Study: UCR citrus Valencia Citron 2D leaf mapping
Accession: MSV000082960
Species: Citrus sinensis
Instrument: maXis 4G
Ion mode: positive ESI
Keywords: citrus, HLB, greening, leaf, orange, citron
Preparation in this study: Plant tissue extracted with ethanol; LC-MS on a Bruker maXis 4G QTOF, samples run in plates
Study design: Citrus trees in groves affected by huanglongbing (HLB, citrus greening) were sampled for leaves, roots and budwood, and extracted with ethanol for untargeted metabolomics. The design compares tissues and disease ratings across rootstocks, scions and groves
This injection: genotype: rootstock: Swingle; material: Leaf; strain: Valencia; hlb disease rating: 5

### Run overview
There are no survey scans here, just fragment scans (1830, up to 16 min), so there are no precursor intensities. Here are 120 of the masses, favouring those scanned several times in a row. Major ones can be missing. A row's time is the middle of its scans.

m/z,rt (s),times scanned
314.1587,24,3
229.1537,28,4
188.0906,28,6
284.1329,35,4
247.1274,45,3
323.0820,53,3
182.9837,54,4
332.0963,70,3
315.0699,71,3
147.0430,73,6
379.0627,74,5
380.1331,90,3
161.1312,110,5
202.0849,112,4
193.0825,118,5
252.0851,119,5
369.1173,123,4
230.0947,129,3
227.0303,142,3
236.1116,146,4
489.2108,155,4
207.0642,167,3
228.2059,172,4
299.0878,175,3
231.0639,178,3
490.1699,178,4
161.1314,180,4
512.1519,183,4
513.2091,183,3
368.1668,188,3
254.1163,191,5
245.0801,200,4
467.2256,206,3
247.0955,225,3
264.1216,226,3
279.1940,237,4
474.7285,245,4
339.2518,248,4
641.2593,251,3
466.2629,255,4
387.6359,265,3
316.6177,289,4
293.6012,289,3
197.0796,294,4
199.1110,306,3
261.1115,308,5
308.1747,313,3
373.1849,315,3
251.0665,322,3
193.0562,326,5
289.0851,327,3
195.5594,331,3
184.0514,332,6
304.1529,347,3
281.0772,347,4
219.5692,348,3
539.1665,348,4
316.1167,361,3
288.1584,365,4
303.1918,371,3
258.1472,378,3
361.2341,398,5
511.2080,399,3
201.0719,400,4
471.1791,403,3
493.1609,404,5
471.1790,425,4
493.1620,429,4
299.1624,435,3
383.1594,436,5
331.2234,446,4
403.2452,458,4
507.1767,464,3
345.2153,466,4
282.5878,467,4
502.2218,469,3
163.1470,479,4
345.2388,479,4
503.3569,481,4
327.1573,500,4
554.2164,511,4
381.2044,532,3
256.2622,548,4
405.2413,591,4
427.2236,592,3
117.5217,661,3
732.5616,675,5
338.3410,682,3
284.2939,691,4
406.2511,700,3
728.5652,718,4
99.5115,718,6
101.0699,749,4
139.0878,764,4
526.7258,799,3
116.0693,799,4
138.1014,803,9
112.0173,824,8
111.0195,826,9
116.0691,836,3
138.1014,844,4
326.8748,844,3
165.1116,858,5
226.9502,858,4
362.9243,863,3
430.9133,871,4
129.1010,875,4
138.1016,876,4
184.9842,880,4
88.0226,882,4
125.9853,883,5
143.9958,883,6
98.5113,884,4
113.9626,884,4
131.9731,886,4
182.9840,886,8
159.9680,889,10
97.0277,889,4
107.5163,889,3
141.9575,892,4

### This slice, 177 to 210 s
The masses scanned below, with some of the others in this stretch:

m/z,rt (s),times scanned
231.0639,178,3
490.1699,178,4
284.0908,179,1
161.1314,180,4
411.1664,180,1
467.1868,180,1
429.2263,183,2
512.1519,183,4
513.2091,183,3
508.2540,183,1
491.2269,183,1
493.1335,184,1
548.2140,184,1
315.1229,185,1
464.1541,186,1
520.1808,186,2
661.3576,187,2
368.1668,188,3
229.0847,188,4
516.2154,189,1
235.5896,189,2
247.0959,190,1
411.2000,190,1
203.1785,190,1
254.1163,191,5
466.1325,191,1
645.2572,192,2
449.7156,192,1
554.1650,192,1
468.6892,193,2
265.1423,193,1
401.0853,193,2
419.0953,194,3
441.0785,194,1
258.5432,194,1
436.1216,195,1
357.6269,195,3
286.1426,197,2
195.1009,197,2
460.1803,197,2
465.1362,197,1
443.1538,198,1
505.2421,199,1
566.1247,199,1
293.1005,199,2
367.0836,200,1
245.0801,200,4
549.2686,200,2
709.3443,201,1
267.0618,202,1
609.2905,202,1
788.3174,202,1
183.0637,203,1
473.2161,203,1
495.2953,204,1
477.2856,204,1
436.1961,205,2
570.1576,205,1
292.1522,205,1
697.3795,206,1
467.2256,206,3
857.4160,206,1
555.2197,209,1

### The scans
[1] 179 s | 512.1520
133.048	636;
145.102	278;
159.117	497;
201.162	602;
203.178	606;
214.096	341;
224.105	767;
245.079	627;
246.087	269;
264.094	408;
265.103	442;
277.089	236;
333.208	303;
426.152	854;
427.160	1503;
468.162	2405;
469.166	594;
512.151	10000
Tentative composition C24H27NNaO10+. A better scan would help confirm this.
Assigned peaks: 512.151 C24H27NNaO10+ (precursor); 468.162 C23H27NNaO8+ loss of CO2; 246.087 C15H13NNaO+; 245.079 C14H13O4+; 203.178 C15H23+; 133.048 C5H9O4+

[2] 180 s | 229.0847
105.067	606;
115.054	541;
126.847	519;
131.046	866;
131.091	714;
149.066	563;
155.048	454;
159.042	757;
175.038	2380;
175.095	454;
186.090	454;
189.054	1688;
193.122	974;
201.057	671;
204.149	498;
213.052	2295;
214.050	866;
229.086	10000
Ion formula C14H13O3+; adduct and structure open. Class: Coumarins and derivatives.
Assigned peaks: 229.086 C14H13O3+ (precursor); 213.052 C13H9O3+ loss of CH4; 189.054 C11H9O3+ loss of C3H4; 175.038 C10H7O3+ loss of C4H6; 159.042 C10H7O2+ loss of C4H6O; 155.048 C11H7O+ loss of C3H6O2; 115.054 C9H7+

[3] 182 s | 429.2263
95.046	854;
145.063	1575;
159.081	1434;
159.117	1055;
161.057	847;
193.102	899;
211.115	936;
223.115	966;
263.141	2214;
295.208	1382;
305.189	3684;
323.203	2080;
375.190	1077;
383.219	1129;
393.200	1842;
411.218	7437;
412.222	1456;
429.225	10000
Tentative composition C25H33O6+. A better scan would help confirm this.
Assigned peaks: 429.225 C25H33O6+ (precursor); 393.200 C25H29O4+ loss of 2 H2O; 383.219 C24H31O4+ loss of CH2O2; 375.190 C25H27O3+ loss of 3 H2O; 305.189 C22H25O+; 263.141 C19H19O+; 223.115 C9H19O6+; 211.115 C8H19O6+; 159.117 C12H15+; 159.081 C11H11O+; 145.063 C10H9O+

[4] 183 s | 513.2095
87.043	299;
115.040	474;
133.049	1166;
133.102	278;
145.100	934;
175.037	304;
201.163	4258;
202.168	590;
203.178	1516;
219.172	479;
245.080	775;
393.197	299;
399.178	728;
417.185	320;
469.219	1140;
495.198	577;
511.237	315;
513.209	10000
C26H34NaO9+; most likely C26H34O9 as [M+Na]+. No structure assigned.
Assigned peaks: 513.209 C26H34NaO9+ (precursor); 495.198 C26H32NaO8+ loss of H2O; 469.219 C25H34NaO7+ loss of CO2; 393.197 C23H30NaO4+; 245.080 C14H13O4+; 203.178 C15H23+; 201.163 C15H21+; 175.037 C10H7O3+; 145.100 C11H13+; 133.049 C5H9O4+; 87.043 C4H7O2+

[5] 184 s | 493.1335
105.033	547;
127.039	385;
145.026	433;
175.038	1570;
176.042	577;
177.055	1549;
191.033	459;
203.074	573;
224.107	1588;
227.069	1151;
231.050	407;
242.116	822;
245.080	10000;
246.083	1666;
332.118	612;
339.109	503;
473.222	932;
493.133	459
Ion formula C23H25O12+; adduct and structure open.
Assigned peaks: 493.133 C23H25O12+ (precursor); 245.080 C14H13O4+; 231.050 C9H11O7+; 227.069 C14H11O3+; 191.033 C10H7O4+; 177.055 C10H9O3+; 175.038 C10H7O3+; 145.026 C9H5O2+; 105.033 C7H5O+

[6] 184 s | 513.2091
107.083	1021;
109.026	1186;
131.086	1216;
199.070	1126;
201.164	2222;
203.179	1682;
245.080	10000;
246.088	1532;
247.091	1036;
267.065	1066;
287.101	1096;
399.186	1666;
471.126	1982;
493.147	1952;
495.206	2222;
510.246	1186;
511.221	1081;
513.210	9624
Tentative composition C26H34NaO9+. A better scan would help confirm this.
Assigned peaks: 513.210 C26H34NaO9+ (precursor); 287.101 C18H16NaO2+; 247.091 C12H16NaO4+; 245.080 C14H13O4+; 203.179 C15H23+; 199.070 C11H12NaO2+; 131.086 C10H11+; 109.026 C4H6NaO2+

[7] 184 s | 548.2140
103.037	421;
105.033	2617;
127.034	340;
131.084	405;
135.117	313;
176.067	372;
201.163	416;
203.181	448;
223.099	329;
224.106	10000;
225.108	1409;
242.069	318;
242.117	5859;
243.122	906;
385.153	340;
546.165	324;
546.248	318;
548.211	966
Tentative composition C27H34NO11+. A better scan would help confirm this.
Assigned peaks: 548.211 C27H34NO11+ (precursor); 242.117 C15H16NO2+; 224.106 C15H14NO+; 201.163 C15H21+; 131.084 C10H11+; 105.033 C7H5O+; 103.037 C4H7O3+

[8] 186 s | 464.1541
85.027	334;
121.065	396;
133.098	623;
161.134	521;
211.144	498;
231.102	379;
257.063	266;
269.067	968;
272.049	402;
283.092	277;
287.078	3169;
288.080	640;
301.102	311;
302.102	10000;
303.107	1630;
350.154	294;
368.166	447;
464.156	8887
C22H26NO10+; most likely C22H25NO10 as [M+H]+. No structure assigned. Class: Quinolines and derivatives.
Assigned peaks: 464.156 C22H26NO10+ (precursor); 302.102 C16H16NO5+

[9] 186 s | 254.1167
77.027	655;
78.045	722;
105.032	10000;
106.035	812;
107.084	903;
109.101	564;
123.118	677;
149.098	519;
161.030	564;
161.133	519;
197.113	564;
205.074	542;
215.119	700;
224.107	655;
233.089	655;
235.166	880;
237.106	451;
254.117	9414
Tentative composition C16H16NO2+.
Assigned peaks: 254.117 C16H16NO2+ (precursor); 224.107 C15H14NO+ loss of CH2O; 107.084 C8H11+; 105.032 C7H5O+

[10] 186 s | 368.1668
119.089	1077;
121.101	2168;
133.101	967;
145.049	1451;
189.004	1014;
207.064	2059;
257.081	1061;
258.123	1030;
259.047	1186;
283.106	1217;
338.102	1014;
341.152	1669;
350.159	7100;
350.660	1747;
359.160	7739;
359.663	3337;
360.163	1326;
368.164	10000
Low-mass fragments fit 133.101 C10H13+, 121.101 C9H13+.

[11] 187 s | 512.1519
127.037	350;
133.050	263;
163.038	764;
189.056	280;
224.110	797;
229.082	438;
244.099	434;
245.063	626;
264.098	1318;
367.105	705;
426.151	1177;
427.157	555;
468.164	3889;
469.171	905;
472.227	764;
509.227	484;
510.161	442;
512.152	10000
C24H27NNaO10+; most likely C24H27NO10 as [M+Na]+. No structure assigned. A better scan would help confirm this.
Assigned peaks: 512.152 C24H27NNaO10+ (precursor); 468.164 C23H27NNaO8+ loss of CO2; 244.099 C7H18NO8+; 229.082 C12H14NaO3+; 224.110 C8H18NO6+; 163.038 C9H7O3+; 133.050 C5H9O4+

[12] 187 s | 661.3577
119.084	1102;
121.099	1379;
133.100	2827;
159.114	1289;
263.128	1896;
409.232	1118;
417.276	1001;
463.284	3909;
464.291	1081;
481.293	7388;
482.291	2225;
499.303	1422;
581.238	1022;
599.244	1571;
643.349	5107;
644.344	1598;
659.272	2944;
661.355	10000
Tentative composition C36H53O11+.
Assigned peaks: 661.355 C36H53O11+ (precursor); 499.303 C30H43O6+; 481.293 C30H41O5+; 417.276 C29H37O2+; 409.232 C26H33O4+; 263.128 C15H19O4+; 159.114 C12H15+; 133.100 C10H13+; 121.099 C9H13+; 119.084 C9H11+

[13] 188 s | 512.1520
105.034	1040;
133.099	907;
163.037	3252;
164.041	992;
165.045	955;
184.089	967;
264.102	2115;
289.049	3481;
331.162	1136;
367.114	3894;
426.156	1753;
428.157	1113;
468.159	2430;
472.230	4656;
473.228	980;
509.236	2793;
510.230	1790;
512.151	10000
C24H27NNaO10+; most likely C24H27NO10 as [M+Na]+. No structure assigned. A better scan would help confirm this.
Assigned peaks: 512.151 C24H27NNaO10+ (precursor); 468.159 C23H27NNaO8+ loss of CO2; 331.162 C21H24NaO2+; 289.049 C9H14NaO9+; 163.037 C9H7O3+; 105.034 C7H5O+

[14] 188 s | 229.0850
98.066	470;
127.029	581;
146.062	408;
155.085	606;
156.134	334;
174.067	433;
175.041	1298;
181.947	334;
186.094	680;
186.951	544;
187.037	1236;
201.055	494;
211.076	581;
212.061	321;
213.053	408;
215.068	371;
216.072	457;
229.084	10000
Ion formula C14H13O3+; adduct and structure open.

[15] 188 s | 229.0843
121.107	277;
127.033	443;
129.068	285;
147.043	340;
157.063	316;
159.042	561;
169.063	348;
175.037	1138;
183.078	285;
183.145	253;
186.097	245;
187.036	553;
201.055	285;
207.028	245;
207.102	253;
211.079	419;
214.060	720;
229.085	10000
Ion formula C14H13O3+; adduct and structure open.
Chance of each structure for C14H12O3 [M+H]+: angenomalin, C=C(C)C1Cc2c(ccc3ccc(=O)oc23)O1, p=0.14; Seselin, CC1(C)C=Cc2c(ccc3ccc(=O)oc23)O1, p=0.10; 2-prop-1-en-2-yl-2,3-dihydrofuro[2,3-g]chromen-6-one, C=C(C)C1Cc2cc3oc(=O)ccc3cc2O1, p=0.07; other, p=0.69
Assigned peaks: 229.085 C14H13O3+ (precursor); 201.055 C12H9O3+ loss of C2H4; 187.036 C11H7O3+ loss of C3H6; 183.078 C13H11O+ loss of CH2O2; 175.037 C10H7O3+ loss of C4H6; 169.063 C12H9O+ loss of C2H4O2; 159.042 C10H7O2+ loss of C4H6O; 157.063 C11H9O+ loss of C3H4O2; 147.043 C9H7O2+ loss of C5H6O; 129.068 C10H9+

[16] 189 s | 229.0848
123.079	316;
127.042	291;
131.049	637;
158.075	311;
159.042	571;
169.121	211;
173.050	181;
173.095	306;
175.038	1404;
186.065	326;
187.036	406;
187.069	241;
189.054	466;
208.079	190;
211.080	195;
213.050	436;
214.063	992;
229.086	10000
Precursor ion composition C14H13O3+; no structure assigned.
Assigned peaks: 229.086 C14H13O3+ (precursor); 189.054 C11H9O3+ loss of C3H4; 187.036 C11H7O3+ loss of C3H6; 175.038 C10H7O3+ loss of C4H6; 173.095 C12H13O+ loss of C2O2; 159.042 C10H7O2+ loss of C4H6O; 131.049 C9H7O+ loss of C5H6O2

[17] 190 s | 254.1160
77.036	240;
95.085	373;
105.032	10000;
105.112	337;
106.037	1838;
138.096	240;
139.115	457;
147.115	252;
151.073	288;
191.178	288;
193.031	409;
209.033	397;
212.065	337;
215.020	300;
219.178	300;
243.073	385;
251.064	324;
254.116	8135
Tentative composition C16H16NO2+. A better scan would help confirm this.
Assigned peaks: 254.116 C16H16NO2+ (precursor); 105.032 C7H5O+

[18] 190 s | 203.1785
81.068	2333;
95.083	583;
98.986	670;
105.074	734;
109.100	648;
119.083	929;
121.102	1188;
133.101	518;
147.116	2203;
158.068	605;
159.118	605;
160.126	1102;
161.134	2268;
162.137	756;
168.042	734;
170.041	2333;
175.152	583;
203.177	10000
Ion formula C15H23+; adduct and structure open. May be an in-source fragment.

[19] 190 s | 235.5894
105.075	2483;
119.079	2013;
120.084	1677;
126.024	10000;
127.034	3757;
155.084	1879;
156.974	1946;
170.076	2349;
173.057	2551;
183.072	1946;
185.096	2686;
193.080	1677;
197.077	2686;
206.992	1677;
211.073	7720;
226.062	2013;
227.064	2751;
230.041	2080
Unassigned.

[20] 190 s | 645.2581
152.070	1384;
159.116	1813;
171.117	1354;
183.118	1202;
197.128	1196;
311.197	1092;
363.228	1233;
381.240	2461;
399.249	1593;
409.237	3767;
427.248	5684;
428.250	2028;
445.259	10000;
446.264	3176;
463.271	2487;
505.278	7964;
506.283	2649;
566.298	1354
C30H45O13S+; most likely C30H44O13S as [M+H]+. No structure assigned.
Assigned peaks: 399.249 C25H35O4+; 363.228 C25H31O2+; 311.197 C21H27O2+; 183.118 C11H19S+; 171.117 C13H15+; 159.116 C12H15+

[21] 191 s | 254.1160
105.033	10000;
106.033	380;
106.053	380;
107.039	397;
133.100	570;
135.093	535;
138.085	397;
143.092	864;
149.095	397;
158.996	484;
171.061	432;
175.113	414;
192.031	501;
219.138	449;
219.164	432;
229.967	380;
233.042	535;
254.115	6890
Tentative composition C16H16NO2+.
Assigned peaks: 254.115 C16H16NO2+ (precursor); 133.100 C10H13+; 105.033 C7H5O+

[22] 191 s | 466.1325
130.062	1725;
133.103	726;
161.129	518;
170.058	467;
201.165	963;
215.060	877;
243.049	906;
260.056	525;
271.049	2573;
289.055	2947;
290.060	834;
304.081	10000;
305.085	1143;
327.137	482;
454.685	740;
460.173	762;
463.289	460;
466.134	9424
C21H24NO11+; most likely C21H23NO11 as [M+H]+. No structure assigned.
Assigned peaks: 466.134 C21H24NO11+ (precursor); 304.081 C15H14NO6+; 289.055 C11H13O9+; 243.049 C10H11O7+; 170.058 C11H8NO+

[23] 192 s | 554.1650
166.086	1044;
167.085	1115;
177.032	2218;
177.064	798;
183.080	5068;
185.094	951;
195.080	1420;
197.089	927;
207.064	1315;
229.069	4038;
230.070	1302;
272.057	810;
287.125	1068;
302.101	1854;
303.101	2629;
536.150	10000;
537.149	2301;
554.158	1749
Ranked ion formulas (unconfirmed): C25H32NO11S+ 0.26. Neutral losses: H2O to 536.150.

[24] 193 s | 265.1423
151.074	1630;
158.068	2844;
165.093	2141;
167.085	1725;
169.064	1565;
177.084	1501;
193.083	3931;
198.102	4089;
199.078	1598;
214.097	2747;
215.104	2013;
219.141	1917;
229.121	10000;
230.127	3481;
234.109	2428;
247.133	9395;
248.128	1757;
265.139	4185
C15H21O4+; most likely C15H20O4 as [M+H]+. No structure assigned.
Assigned peaks: 265.139 C15H21O4+ (precursor); 229.121 C15H17O2+ loss of 2 H2O; 215.104 C14H15O2+; 193.083 C11H13O3+ loss of C4H8O; 169.064 C12H9O+; 167.085 C13H11+; 151.074 C9H11O2+

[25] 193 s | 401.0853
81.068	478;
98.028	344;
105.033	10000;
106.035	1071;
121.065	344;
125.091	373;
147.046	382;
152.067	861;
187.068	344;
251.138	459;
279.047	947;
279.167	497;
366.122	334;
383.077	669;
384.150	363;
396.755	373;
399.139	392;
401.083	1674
Ion formula C20H17O9+; adduct and structure open. This ion alone may not settle the call.
Assigned peaks: 401.083 C20H17O9+ (precursor); 279.047 C13H11O7+; 105.033 C7H5O+; 81.068 C6H9+

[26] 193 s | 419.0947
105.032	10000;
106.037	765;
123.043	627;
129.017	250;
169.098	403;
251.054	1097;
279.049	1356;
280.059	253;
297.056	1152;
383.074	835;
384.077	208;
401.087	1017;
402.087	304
Ion formula C20H19O10+; adduct and structure open.
Assigned peaks: 401.087 C20H17O9+ loss of H2O; 383.074 C20H15O8+ loss of 2 H2O; 297.056 C13H13O8+; 279.049 C13H11O7+; 251.054 C12H11O6+; 123.043 C7H7O2+; 105.032 C7H5O+

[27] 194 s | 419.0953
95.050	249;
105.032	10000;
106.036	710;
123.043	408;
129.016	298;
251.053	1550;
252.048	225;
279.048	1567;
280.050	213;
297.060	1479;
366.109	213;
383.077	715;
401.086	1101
Ion formula C20H19O10+; adduct and structure open. Class: Organooxygen compounds.
Assigned peaks: 401.086 C20H17O9+ loss of H2O; 297.060 C13H13O8+; 279.048 C13H11O7+; 251.053 C12H11O6+; 123.043 C7H7O2+; 105.032 C7H5O+

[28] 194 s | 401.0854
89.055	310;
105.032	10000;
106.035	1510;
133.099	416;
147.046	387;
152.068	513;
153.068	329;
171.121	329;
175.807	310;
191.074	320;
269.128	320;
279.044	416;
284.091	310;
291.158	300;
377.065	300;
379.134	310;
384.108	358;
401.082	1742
Ion formula C20H17O9+; adduct and structure open. This ion alone may not settle the call.
Assigned peaks: 401.082 C20H17O9+ (precursor); 105.032 C7H5O+

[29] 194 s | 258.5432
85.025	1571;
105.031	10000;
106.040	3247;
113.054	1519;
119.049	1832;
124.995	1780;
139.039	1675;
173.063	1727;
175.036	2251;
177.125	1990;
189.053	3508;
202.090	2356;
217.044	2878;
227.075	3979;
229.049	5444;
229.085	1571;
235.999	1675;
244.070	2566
Unassigned.

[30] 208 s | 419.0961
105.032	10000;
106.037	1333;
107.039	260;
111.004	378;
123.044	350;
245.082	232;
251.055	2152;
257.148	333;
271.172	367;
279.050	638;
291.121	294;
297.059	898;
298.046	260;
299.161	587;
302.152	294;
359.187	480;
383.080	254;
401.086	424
Ion formula C20H19O10+; adduct and structure open.
Assigned peaks: 401.086 C20H17O9+ loss of H2O; 297.059 C13H13O8+; 279.050 C13H11O7+; 251.055 C12H11O6+; 105.032 C7H5O+

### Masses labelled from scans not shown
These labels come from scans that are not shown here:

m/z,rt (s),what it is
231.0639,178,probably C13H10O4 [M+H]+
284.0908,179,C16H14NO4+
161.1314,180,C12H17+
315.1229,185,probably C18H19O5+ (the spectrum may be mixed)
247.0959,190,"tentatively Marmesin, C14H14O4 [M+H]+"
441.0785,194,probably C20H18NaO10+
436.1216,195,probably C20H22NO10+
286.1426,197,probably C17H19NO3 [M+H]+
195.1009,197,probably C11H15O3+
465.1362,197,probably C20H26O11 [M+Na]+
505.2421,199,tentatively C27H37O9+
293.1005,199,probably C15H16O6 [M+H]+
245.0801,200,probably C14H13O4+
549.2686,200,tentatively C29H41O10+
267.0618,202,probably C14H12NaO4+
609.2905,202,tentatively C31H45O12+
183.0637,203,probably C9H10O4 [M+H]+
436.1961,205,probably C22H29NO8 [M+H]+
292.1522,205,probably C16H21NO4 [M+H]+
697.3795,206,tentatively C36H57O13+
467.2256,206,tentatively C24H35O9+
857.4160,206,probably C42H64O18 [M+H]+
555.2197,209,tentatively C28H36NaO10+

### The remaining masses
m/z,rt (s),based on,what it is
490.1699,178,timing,probably [M+H]+ of the molecule that gives 512.1519 (C24H27NO10)
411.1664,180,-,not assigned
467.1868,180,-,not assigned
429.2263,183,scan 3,tentatively C25H33O6+
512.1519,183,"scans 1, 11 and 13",probably C24H27NO10 [M+Na]+
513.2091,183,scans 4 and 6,probably C26H34O9 [M+Na]+
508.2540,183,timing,probably [M+NH4]+ of the molecule that gives 513.2091 (C26H34O9)
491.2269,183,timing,probably [M+H]+ of the molecule that gives 513.2091 (C26H34O9)
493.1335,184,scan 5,C23H25O12+
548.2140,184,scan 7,tentatively C27H34NO11+
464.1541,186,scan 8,probably C22H25NO10 [M+H]+
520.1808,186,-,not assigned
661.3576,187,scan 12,tentatively C36H53O11+
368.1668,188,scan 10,not assigned
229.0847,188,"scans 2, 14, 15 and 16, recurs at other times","C14H13O3+ (perhaps background, or a peak's tail)"
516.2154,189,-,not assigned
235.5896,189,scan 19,not assigned
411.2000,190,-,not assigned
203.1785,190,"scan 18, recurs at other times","probably C15H23+ (perhaps background, or a peak's tail)"
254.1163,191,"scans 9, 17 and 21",tentatively C16H16NO2+
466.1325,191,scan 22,probably C21H23NO11 [M+H]+
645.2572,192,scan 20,probably C30H44O13S [M+H]+
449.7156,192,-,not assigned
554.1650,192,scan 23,not assigned
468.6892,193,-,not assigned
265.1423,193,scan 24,probably C15H20O4 [M+H]+
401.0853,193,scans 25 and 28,probably C20H17O9+
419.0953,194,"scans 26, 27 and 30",C20H19O10+
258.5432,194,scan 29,not assigned
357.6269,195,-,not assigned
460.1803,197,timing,probably [M+NH4]+ of the molecule that gives 465.1362 (C20H26O11)
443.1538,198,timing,probably [M+H]+ of the molecule that gives 465.1362 (C20H26O11)
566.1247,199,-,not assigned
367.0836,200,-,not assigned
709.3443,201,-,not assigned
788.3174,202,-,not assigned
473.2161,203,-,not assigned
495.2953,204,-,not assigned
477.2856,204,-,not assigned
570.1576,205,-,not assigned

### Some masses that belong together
- At 183 s, 2 masses probably come from one molecule, C24H27NO10: 512.1519 [M+Na]+ and 490.1699 [M+H]+.
- At 183 s, 3 masses probably come from one molecule, C26H34O9: 513.2091 [M+Na]+, 491.2269 [M+H]+ and 508.2540 [M+NH4]+.
- At 197 s, 3 masses probably come from one molecule, C20H26O11: 465.1362 [M+Na]+, 443.1538 [M+H]+ and 460.1803 [M+NH4]+.